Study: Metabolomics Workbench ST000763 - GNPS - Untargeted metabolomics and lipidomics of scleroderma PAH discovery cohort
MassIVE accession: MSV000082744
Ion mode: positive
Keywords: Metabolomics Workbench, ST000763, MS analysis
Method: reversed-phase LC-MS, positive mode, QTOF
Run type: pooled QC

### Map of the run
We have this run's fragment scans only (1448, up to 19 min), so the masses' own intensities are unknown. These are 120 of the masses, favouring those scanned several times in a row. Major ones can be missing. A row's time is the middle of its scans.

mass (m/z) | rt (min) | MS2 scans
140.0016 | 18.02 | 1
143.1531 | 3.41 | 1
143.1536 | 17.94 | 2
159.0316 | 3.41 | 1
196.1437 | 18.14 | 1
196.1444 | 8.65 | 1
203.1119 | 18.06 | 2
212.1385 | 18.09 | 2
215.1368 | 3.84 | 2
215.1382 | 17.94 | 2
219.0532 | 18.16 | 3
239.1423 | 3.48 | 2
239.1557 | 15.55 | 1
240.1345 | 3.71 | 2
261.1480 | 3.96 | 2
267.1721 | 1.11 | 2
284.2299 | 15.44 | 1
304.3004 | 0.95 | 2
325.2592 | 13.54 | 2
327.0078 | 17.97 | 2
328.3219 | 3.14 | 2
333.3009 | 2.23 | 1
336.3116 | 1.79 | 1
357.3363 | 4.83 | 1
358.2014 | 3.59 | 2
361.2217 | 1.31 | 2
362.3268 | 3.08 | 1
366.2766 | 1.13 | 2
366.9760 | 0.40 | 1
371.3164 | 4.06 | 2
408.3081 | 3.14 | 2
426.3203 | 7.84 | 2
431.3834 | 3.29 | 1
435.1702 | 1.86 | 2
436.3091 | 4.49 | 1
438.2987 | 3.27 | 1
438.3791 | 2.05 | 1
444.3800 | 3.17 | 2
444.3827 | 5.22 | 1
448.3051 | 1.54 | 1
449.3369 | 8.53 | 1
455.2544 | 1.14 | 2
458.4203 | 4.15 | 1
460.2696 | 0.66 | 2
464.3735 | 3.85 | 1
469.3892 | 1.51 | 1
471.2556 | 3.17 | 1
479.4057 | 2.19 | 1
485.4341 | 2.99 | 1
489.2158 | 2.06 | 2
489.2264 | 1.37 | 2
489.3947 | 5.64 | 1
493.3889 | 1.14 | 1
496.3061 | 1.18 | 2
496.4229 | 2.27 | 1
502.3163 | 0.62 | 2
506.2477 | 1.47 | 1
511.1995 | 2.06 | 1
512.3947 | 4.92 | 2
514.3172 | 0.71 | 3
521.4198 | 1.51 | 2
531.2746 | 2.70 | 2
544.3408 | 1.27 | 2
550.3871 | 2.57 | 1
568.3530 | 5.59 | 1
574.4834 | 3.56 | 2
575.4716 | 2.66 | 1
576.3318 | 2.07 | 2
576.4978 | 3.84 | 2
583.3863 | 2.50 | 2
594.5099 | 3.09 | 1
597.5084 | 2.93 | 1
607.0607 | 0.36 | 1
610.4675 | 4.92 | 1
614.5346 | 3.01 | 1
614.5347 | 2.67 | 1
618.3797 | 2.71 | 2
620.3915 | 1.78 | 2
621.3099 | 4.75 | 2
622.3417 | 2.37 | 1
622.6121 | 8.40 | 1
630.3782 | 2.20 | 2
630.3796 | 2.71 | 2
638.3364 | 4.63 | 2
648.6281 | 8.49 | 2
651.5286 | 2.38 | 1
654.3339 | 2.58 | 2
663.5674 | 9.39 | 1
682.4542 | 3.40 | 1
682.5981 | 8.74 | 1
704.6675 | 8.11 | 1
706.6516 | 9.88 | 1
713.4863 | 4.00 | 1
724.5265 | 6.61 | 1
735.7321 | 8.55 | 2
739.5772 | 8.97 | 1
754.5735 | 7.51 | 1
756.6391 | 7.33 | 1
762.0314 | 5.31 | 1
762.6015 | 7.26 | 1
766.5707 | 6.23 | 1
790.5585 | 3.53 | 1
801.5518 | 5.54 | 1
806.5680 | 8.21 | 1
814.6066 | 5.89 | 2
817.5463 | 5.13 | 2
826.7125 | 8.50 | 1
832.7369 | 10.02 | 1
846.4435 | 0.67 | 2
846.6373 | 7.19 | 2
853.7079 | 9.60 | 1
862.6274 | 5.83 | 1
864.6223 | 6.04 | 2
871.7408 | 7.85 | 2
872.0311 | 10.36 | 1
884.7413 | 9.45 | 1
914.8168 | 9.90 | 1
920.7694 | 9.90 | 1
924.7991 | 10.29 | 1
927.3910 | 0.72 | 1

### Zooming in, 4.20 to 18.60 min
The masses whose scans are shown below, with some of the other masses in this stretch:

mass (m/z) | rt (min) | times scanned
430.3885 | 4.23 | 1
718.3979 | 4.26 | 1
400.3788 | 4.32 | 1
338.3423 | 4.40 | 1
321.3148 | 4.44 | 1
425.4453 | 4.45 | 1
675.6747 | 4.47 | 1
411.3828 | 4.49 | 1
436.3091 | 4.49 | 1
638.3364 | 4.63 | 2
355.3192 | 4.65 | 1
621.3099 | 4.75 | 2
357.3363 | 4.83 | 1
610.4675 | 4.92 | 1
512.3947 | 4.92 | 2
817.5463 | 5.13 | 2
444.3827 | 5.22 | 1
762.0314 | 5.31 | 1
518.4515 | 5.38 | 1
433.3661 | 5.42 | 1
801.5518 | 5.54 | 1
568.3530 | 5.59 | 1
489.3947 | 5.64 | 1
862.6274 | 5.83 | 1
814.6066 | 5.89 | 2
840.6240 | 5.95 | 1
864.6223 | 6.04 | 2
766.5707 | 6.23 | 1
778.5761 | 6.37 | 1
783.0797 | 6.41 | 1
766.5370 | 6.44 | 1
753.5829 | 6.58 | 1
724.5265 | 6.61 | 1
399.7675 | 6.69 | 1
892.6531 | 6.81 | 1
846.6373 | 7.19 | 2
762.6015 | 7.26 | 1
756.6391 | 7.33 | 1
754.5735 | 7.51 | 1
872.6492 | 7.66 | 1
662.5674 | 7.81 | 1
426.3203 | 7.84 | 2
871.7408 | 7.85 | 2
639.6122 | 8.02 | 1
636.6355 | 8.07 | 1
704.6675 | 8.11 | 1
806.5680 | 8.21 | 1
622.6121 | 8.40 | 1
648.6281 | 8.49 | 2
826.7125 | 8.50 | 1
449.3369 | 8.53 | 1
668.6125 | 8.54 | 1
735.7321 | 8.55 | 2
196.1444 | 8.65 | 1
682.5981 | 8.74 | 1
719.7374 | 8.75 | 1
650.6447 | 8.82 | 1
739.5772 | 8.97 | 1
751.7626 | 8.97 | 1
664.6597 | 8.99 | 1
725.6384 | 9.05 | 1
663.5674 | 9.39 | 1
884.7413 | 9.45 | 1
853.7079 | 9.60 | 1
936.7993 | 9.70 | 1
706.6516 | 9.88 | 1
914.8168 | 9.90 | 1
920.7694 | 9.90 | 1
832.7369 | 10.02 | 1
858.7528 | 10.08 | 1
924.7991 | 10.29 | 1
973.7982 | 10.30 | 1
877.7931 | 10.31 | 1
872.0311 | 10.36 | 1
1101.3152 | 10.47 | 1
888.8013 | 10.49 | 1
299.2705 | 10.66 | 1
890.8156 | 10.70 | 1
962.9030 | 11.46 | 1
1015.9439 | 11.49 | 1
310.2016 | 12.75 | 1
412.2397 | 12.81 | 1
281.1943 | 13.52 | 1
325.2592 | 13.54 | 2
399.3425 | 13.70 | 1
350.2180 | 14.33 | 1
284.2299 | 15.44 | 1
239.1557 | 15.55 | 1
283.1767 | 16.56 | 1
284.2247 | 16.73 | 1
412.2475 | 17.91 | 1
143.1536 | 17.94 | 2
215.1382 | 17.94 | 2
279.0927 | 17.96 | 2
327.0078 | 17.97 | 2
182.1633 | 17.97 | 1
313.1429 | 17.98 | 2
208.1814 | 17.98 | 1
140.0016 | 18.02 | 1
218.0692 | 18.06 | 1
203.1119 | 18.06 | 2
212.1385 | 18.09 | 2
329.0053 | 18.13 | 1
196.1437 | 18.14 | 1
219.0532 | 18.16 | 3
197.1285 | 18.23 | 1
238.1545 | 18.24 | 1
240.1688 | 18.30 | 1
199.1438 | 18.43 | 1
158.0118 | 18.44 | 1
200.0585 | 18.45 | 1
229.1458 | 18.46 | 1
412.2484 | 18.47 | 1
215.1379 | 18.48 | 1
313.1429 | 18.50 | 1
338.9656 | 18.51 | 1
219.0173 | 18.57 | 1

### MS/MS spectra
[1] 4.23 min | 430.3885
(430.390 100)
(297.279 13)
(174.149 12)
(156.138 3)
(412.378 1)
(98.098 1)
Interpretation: Assigned product ions: 412.378 C25H50NO3+, 297.279 C19H37O2+, 174.149 C9H20NO2+, 156.138 C9H18NO+. Ion C25H52NO4+, likely [M+H]+ of C25H51NO4; structure open.
Structure candidates for C25H51NO4 [M+H]+, most likely first: CCCCCCCCCCCCCCCC(=O)OC(C)CN(CC(C)O)CC(C)O (in silico), p=0.17 | none of these, p=0.83

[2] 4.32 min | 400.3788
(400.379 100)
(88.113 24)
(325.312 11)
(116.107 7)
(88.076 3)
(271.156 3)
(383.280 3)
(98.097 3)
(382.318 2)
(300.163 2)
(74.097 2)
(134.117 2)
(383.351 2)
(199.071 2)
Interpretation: Fragment formulas: 325.312 C21H41O2+, 88.113 C5H14N+. Ion C24H50NO3+, likely [M+H]+ of C24H49NO3; structure open.
Structure candidates for C24H49NO3 [M+H]+, most likely first: N,N-bis(3-hydroxypropyl)octadecanamide, CCCCCCCCCCCCCCCCCC(=O)N(CCCO)CCCO, p=0.10 | N,N-bis(2-hydroxypropyl)octadecanamide, CCCCCCCCCCCCCCCCCC(=O)N(CC(C)O)CC(C)O, p=0.04 | none of these, p=0.86

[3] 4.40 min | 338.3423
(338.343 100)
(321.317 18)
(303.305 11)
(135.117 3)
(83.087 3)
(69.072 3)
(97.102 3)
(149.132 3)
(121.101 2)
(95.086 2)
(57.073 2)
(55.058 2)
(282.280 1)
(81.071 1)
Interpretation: Assigned product ions: 321.317 C22H41O+, 303.305 C22H39+. Composition C22H44NO+; not identified further. Likely class: Fatty Acyls.

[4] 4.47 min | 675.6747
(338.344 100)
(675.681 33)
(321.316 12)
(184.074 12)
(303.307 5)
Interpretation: Peaks explained: 338.344 C22H44NO+, 321.316 C22H41O+, 303.307 C22H39+. Composition C44H87N2O2+; not identified further. Likely class: Fatty Acyls.

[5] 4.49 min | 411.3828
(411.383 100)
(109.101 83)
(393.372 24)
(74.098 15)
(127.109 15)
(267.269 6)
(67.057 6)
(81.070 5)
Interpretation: Fragment formulas: 393.372 C26H49O2+, 267.269 C18H35O+, 109.101 C8H13+. Composition C26H51O3+; not identified further. Likely class: Fatty Acyls.

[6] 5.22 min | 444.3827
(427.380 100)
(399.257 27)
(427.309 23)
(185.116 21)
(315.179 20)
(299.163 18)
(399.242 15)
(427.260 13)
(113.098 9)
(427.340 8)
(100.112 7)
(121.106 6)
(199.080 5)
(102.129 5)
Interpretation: Tentative composition C29H50NO2+.

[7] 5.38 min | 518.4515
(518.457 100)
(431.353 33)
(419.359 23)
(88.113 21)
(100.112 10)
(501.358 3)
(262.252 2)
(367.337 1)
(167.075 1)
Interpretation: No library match. No confident formula. Low-mass fragments fit 100.112 C6H14N+, 88.113 C5H14N+.

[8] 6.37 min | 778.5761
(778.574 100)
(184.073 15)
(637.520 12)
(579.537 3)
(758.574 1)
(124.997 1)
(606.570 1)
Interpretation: Assigned ions: 579.537 C37H71O4+, 184.073 C5H15NO4P+. Formula only (level 4): ion C45H81NO7P+; adduct uncertain.

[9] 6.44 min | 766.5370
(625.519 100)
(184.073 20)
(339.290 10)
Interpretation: Peaks explained: 339.290 C21H39O3+, 184.073 C5H15NO4P+. Composition C43H77NO8P+; not identified further. Likely class: Glycerophospholipids.

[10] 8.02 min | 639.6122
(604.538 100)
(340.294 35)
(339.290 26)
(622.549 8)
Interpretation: Tentative composition C40H80NO4+. The selected precursor is its M+1 isotope peak.

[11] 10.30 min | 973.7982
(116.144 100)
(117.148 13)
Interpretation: Composition C63H106NO6+; not identified further. Likely class: Glycerolipids. The selected precursor is its M+1 isotope peak.

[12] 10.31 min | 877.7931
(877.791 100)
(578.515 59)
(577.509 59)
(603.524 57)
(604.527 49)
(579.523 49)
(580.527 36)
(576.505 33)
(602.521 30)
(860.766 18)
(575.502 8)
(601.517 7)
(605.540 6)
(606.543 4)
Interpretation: Tentative composition C54H105N2O6+. This ion alone may not settle the call.

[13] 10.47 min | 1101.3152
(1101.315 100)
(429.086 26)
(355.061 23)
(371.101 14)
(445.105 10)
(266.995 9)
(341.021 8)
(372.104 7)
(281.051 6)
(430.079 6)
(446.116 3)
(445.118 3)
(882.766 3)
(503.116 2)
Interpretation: Likely siloxane background ion. This scan alone may not settle the call.

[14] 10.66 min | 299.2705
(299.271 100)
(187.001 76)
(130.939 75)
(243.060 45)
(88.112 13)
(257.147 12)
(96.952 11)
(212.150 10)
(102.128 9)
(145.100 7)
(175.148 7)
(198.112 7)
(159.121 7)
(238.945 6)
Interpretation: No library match. No confident formula. Low-mass fragments fit 102.128 C6H16N+, 88.112 C5H14N+.

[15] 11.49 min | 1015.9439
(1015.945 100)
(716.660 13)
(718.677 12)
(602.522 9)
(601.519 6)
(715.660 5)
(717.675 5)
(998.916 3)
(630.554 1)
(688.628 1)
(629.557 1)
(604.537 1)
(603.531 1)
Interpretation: Composition C65H124NO6+; not identified further. Likely class: Glycerolipids. The selected precursor is its M+1 isotope peak.

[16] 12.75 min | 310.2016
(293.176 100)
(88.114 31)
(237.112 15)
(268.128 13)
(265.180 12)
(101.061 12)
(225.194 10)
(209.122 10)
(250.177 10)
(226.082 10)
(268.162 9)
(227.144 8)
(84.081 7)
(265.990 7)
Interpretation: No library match. No confident formula. Losses from the precursor: NH3 to 293.176, CH3NO to 265.180. Low-mass fragments fit 84.081 C5H10N+.

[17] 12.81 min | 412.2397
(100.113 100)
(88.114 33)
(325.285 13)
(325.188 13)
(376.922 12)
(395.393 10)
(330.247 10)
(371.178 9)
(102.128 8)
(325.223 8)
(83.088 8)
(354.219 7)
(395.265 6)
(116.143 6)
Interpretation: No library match. No confident formula. Low-mass fragments fit 116.143 C7H18N+, 102.128 C6H16N+, 100.113 C6H14N+.

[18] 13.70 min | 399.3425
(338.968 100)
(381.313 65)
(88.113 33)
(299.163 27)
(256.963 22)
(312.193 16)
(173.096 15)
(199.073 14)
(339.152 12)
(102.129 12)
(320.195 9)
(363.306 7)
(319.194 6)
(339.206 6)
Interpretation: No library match. No confident formula. Low-mass fragments fit 102.129 C6H16N+, 88.113 C5H14N+.

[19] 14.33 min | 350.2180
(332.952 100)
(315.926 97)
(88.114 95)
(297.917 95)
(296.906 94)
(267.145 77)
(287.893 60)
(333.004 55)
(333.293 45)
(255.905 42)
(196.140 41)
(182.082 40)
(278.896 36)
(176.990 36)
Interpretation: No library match. No confident formula.

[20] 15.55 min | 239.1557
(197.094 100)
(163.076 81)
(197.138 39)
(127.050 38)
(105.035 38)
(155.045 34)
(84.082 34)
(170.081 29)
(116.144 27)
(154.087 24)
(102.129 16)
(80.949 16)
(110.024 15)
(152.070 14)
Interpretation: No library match. No confident formula. Low-mass fragments fit 116.144 C7H18N+.

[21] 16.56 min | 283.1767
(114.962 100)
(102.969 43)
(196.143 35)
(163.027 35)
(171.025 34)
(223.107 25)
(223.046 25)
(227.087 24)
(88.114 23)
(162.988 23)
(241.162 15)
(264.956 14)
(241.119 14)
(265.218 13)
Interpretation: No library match. No confident formula.

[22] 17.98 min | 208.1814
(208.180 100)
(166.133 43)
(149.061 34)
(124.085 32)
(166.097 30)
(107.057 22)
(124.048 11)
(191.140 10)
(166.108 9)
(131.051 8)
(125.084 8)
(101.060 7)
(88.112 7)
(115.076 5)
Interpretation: Tentative composition C12H22N3+. This scan alone may not settle the call.

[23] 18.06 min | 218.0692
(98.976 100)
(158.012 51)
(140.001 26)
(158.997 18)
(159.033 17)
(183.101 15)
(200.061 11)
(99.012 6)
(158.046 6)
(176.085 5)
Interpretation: Reads as calcium adduct ion (CaC7H16NO4+).

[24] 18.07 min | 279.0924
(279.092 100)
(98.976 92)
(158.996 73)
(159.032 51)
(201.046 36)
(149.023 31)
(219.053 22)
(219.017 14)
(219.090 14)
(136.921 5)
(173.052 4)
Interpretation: Composition C18H16OP+; not identified further. Some main peaks are unassigned, so the spectrum may be mixed.

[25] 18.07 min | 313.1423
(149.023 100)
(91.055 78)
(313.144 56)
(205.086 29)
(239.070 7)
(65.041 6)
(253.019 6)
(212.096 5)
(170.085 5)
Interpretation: Likely Benzyl butyl phthalate, CCCCOC(=O)c1ccccc1C(=O)OCc1ccccc1 or a close isomer (C19H20O4, [M+H]+). Likely class: Benzene and substituted derivatives. This scan alone may not settle the call.

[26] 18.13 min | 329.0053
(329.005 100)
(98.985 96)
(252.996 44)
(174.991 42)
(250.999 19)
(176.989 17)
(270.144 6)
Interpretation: Tentative composition C9H19Cl3O4P+. The selected precursor is its M+2 isotope peak.

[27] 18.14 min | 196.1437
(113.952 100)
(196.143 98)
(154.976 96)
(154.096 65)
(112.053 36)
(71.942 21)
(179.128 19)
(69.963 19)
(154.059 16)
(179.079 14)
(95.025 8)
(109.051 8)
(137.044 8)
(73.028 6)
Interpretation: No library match. No confident formula. Losses from the precursor: C3H6 to 154.096.

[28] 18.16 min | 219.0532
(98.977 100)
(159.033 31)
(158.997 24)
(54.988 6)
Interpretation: Likely metal adduct ion.

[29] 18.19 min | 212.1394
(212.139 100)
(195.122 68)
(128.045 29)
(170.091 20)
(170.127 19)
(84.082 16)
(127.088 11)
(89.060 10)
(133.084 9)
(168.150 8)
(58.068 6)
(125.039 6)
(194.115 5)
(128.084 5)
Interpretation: Tentative composition C10H18N3O2+. The call may need more than this one scan.

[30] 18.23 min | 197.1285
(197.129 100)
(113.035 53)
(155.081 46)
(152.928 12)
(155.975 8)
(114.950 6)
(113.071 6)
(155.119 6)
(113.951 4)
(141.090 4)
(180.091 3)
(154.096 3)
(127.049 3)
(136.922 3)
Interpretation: Ion C10H17N2O2+, likely [M+H]+ of C10H16N2O2; structure open. This scan alone may not settle the call.

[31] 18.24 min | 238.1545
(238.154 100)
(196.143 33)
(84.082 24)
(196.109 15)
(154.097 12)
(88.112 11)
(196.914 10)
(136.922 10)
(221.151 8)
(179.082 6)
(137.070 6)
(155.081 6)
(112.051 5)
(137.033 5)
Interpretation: Tentative composition C12H20N3O2+. This ion alone may not settle the call.

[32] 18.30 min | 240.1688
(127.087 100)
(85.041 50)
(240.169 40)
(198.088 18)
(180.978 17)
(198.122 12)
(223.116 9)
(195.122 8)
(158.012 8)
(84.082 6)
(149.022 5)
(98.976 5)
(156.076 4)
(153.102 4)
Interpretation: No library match. No confident formula. Losses from the precursor: C3H6 to 198.122. Low-mass fragments fit 84.082 C5H10N+.

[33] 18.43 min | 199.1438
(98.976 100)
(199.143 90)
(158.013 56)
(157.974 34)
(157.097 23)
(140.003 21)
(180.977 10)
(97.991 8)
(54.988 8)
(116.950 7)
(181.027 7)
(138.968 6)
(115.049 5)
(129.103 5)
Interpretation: Tentative composition C10H19N2O2+. The call may need more than this one scan. Some main peaks are unassigned, so the spectrum may be mixed.

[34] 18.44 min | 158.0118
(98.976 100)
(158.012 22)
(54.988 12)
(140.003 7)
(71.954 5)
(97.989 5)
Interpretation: Likely inorganic or metal-containing ion.

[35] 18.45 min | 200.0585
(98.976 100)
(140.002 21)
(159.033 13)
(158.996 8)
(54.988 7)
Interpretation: Reads as calcium adduct ion (CaC7H14NO3+).

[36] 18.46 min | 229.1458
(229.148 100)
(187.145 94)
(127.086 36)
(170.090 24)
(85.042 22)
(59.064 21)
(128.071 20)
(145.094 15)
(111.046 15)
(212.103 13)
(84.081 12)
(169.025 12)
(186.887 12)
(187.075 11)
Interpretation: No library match. No confident formula. Low-mass fragments fit 84.081 C5H10N+.

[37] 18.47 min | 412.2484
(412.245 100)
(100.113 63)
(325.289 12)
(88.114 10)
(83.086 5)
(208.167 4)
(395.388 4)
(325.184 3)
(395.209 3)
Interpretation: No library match. Tentative formulas, best first: C25H34NO4+, score 0.21. Low-mass fragments fit 100.113 C6H14N+, 83.086 C6H11+.

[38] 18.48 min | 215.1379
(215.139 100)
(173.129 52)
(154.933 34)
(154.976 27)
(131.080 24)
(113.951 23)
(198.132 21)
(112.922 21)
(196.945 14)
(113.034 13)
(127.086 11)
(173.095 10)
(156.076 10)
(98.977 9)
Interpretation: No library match. No confident formula. Losses from the precursor: C2H2O to 173.129. Low-mass fragments fit 113.034 C4H5N2O2+.

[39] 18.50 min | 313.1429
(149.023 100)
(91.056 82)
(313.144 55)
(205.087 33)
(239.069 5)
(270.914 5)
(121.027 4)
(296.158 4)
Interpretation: Tentative composition C19H21O4+. The call may need more than this one scan.
Structure candidates for C19H20O4 [M+H]+, most likely first: Benzyl butyl phthalate, CCCCOC(=O)c1ccccc1C(=O)OCc1ccccc1, p=0.55 | none of these, p=0.45

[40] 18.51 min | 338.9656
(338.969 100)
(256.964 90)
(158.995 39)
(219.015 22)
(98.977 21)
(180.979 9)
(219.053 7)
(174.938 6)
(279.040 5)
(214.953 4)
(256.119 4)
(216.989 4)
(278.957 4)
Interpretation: Likely inorganic or metal-containing ion.

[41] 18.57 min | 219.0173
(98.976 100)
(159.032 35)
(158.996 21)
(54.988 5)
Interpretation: Likely metal adduct ion.

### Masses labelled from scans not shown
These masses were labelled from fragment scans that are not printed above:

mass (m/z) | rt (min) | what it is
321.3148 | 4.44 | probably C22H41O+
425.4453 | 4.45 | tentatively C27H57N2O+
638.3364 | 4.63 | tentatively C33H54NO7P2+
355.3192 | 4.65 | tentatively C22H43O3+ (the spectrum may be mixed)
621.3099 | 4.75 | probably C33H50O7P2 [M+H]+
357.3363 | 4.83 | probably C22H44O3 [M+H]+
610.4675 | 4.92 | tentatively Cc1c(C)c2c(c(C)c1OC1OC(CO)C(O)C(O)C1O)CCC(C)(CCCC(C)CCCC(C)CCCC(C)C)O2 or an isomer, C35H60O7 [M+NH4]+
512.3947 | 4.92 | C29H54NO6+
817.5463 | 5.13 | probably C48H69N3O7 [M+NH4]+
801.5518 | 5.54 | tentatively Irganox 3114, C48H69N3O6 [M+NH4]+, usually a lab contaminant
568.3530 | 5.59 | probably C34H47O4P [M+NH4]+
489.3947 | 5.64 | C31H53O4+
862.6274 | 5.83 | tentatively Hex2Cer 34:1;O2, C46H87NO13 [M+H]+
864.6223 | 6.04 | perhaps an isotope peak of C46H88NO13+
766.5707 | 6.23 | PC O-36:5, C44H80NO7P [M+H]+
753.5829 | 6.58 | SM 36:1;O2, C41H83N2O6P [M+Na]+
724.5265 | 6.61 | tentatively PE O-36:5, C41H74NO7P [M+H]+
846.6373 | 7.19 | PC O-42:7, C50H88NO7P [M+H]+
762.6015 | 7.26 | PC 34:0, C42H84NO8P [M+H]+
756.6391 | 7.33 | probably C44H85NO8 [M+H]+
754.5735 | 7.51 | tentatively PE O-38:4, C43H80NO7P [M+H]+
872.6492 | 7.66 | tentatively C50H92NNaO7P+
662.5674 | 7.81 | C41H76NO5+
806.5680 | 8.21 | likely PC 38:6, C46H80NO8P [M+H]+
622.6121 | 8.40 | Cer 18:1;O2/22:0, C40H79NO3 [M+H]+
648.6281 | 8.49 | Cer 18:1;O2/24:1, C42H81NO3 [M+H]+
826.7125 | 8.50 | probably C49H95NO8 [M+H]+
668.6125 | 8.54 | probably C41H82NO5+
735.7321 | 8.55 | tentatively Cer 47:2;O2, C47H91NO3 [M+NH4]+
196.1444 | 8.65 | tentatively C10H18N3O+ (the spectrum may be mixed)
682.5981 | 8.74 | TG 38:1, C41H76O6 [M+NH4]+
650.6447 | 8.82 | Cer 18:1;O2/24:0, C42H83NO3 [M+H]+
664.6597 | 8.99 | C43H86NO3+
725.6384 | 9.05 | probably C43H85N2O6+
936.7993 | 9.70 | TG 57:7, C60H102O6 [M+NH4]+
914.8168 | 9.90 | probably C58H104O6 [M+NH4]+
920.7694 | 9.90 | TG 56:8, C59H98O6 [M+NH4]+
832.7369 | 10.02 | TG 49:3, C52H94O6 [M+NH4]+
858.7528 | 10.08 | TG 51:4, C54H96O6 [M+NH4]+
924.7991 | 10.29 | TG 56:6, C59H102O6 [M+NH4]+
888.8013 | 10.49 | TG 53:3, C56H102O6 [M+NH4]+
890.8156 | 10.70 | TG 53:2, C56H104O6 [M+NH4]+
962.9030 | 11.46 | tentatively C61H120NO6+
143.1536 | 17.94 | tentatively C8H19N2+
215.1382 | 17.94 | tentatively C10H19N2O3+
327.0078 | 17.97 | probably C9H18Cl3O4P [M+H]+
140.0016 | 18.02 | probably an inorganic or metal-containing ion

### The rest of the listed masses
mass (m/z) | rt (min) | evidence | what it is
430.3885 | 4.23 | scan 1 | probably C25H51NO4 [M+H]+
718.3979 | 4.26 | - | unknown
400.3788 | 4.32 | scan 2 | probably C24H49NO3 [M+H]+
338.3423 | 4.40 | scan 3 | C22H44NO+
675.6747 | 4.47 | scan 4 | C44H87N2O2+
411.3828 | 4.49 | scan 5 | C26H51O3+
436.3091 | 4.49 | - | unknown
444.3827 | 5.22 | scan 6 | tentatively C29H50NO2+
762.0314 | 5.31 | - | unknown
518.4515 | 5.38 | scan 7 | unknown
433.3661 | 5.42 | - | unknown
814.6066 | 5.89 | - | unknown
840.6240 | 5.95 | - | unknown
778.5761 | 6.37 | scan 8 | C45H81NO7P+
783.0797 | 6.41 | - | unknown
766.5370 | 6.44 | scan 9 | C43H77NO8P+
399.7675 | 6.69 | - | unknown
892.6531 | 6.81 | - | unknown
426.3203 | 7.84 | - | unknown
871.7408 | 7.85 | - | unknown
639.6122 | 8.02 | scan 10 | perhaps an isotope peak of C40H80NO4+
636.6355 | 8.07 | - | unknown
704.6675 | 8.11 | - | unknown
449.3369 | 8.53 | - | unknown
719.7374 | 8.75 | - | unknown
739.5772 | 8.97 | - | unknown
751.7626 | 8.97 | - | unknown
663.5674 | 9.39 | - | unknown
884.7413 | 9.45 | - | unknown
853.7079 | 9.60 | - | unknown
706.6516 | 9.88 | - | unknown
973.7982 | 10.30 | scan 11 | perhaps an isotope peak of C63H106NO6+
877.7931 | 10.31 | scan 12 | tentatively C54H105N2O6+
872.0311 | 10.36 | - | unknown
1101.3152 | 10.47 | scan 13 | probably a siloxane background ion
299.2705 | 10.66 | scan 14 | unknown
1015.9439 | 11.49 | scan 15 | perhaps an isotope peak of C65H124NO6+
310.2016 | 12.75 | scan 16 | unknown
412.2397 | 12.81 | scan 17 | unknown
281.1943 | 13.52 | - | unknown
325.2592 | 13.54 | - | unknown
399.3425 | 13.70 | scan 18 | unknown
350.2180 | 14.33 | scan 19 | unknown
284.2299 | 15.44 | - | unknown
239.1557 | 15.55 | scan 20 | unknown
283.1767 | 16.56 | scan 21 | unknown
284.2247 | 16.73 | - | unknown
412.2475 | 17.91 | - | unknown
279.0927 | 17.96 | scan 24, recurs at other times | probably C18H16OP+ (the spectrum may be mixed) (perhaps background, or a peak's tail)
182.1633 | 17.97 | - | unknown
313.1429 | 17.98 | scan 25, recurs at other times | likely Benzyl butyl phthalate or an isomer, C19H20O4 [M+H]+, usually a lab contaminant (perhaps background, or a peak's tail)
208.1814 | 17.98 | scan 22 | tentatively C12H22N3+
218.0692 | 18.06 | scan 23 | probably a calcium adduct ion
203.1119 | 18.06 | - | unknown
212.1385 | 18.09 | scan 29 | tentatively C10H18N3O2+
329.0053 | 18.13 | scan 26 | perhaps an isotope peak of C9H19Cl3O4P+
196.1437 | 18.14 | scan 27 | unknown
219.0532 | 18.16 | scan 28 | probably a metal adduct ion
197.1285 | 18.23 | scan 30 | probably C10H16N2O2 [M+H]+
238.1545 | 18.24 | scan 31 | tentatively C12H20N3O2+
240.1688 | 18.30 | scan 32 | unknown
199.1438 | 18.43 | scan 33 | tentatively C10H19N2O2+ (the spectrum may be mixed)
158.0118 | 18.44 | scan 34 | probably an inorganic or metal-containing ion
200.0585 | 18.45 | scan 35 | probably a calcium adduct ion
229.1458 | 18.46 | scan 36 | unknown
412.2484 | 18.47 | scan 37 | unknown
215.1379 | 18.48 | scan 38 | unknown
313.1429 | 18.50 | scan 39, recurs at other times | tentatively C19H21O4+ (perhaps background, or a peak's tail)
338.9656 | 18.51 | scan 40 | probably an inorganic or metal-containing ion
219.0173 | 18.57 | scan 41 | probably a metal adduct ion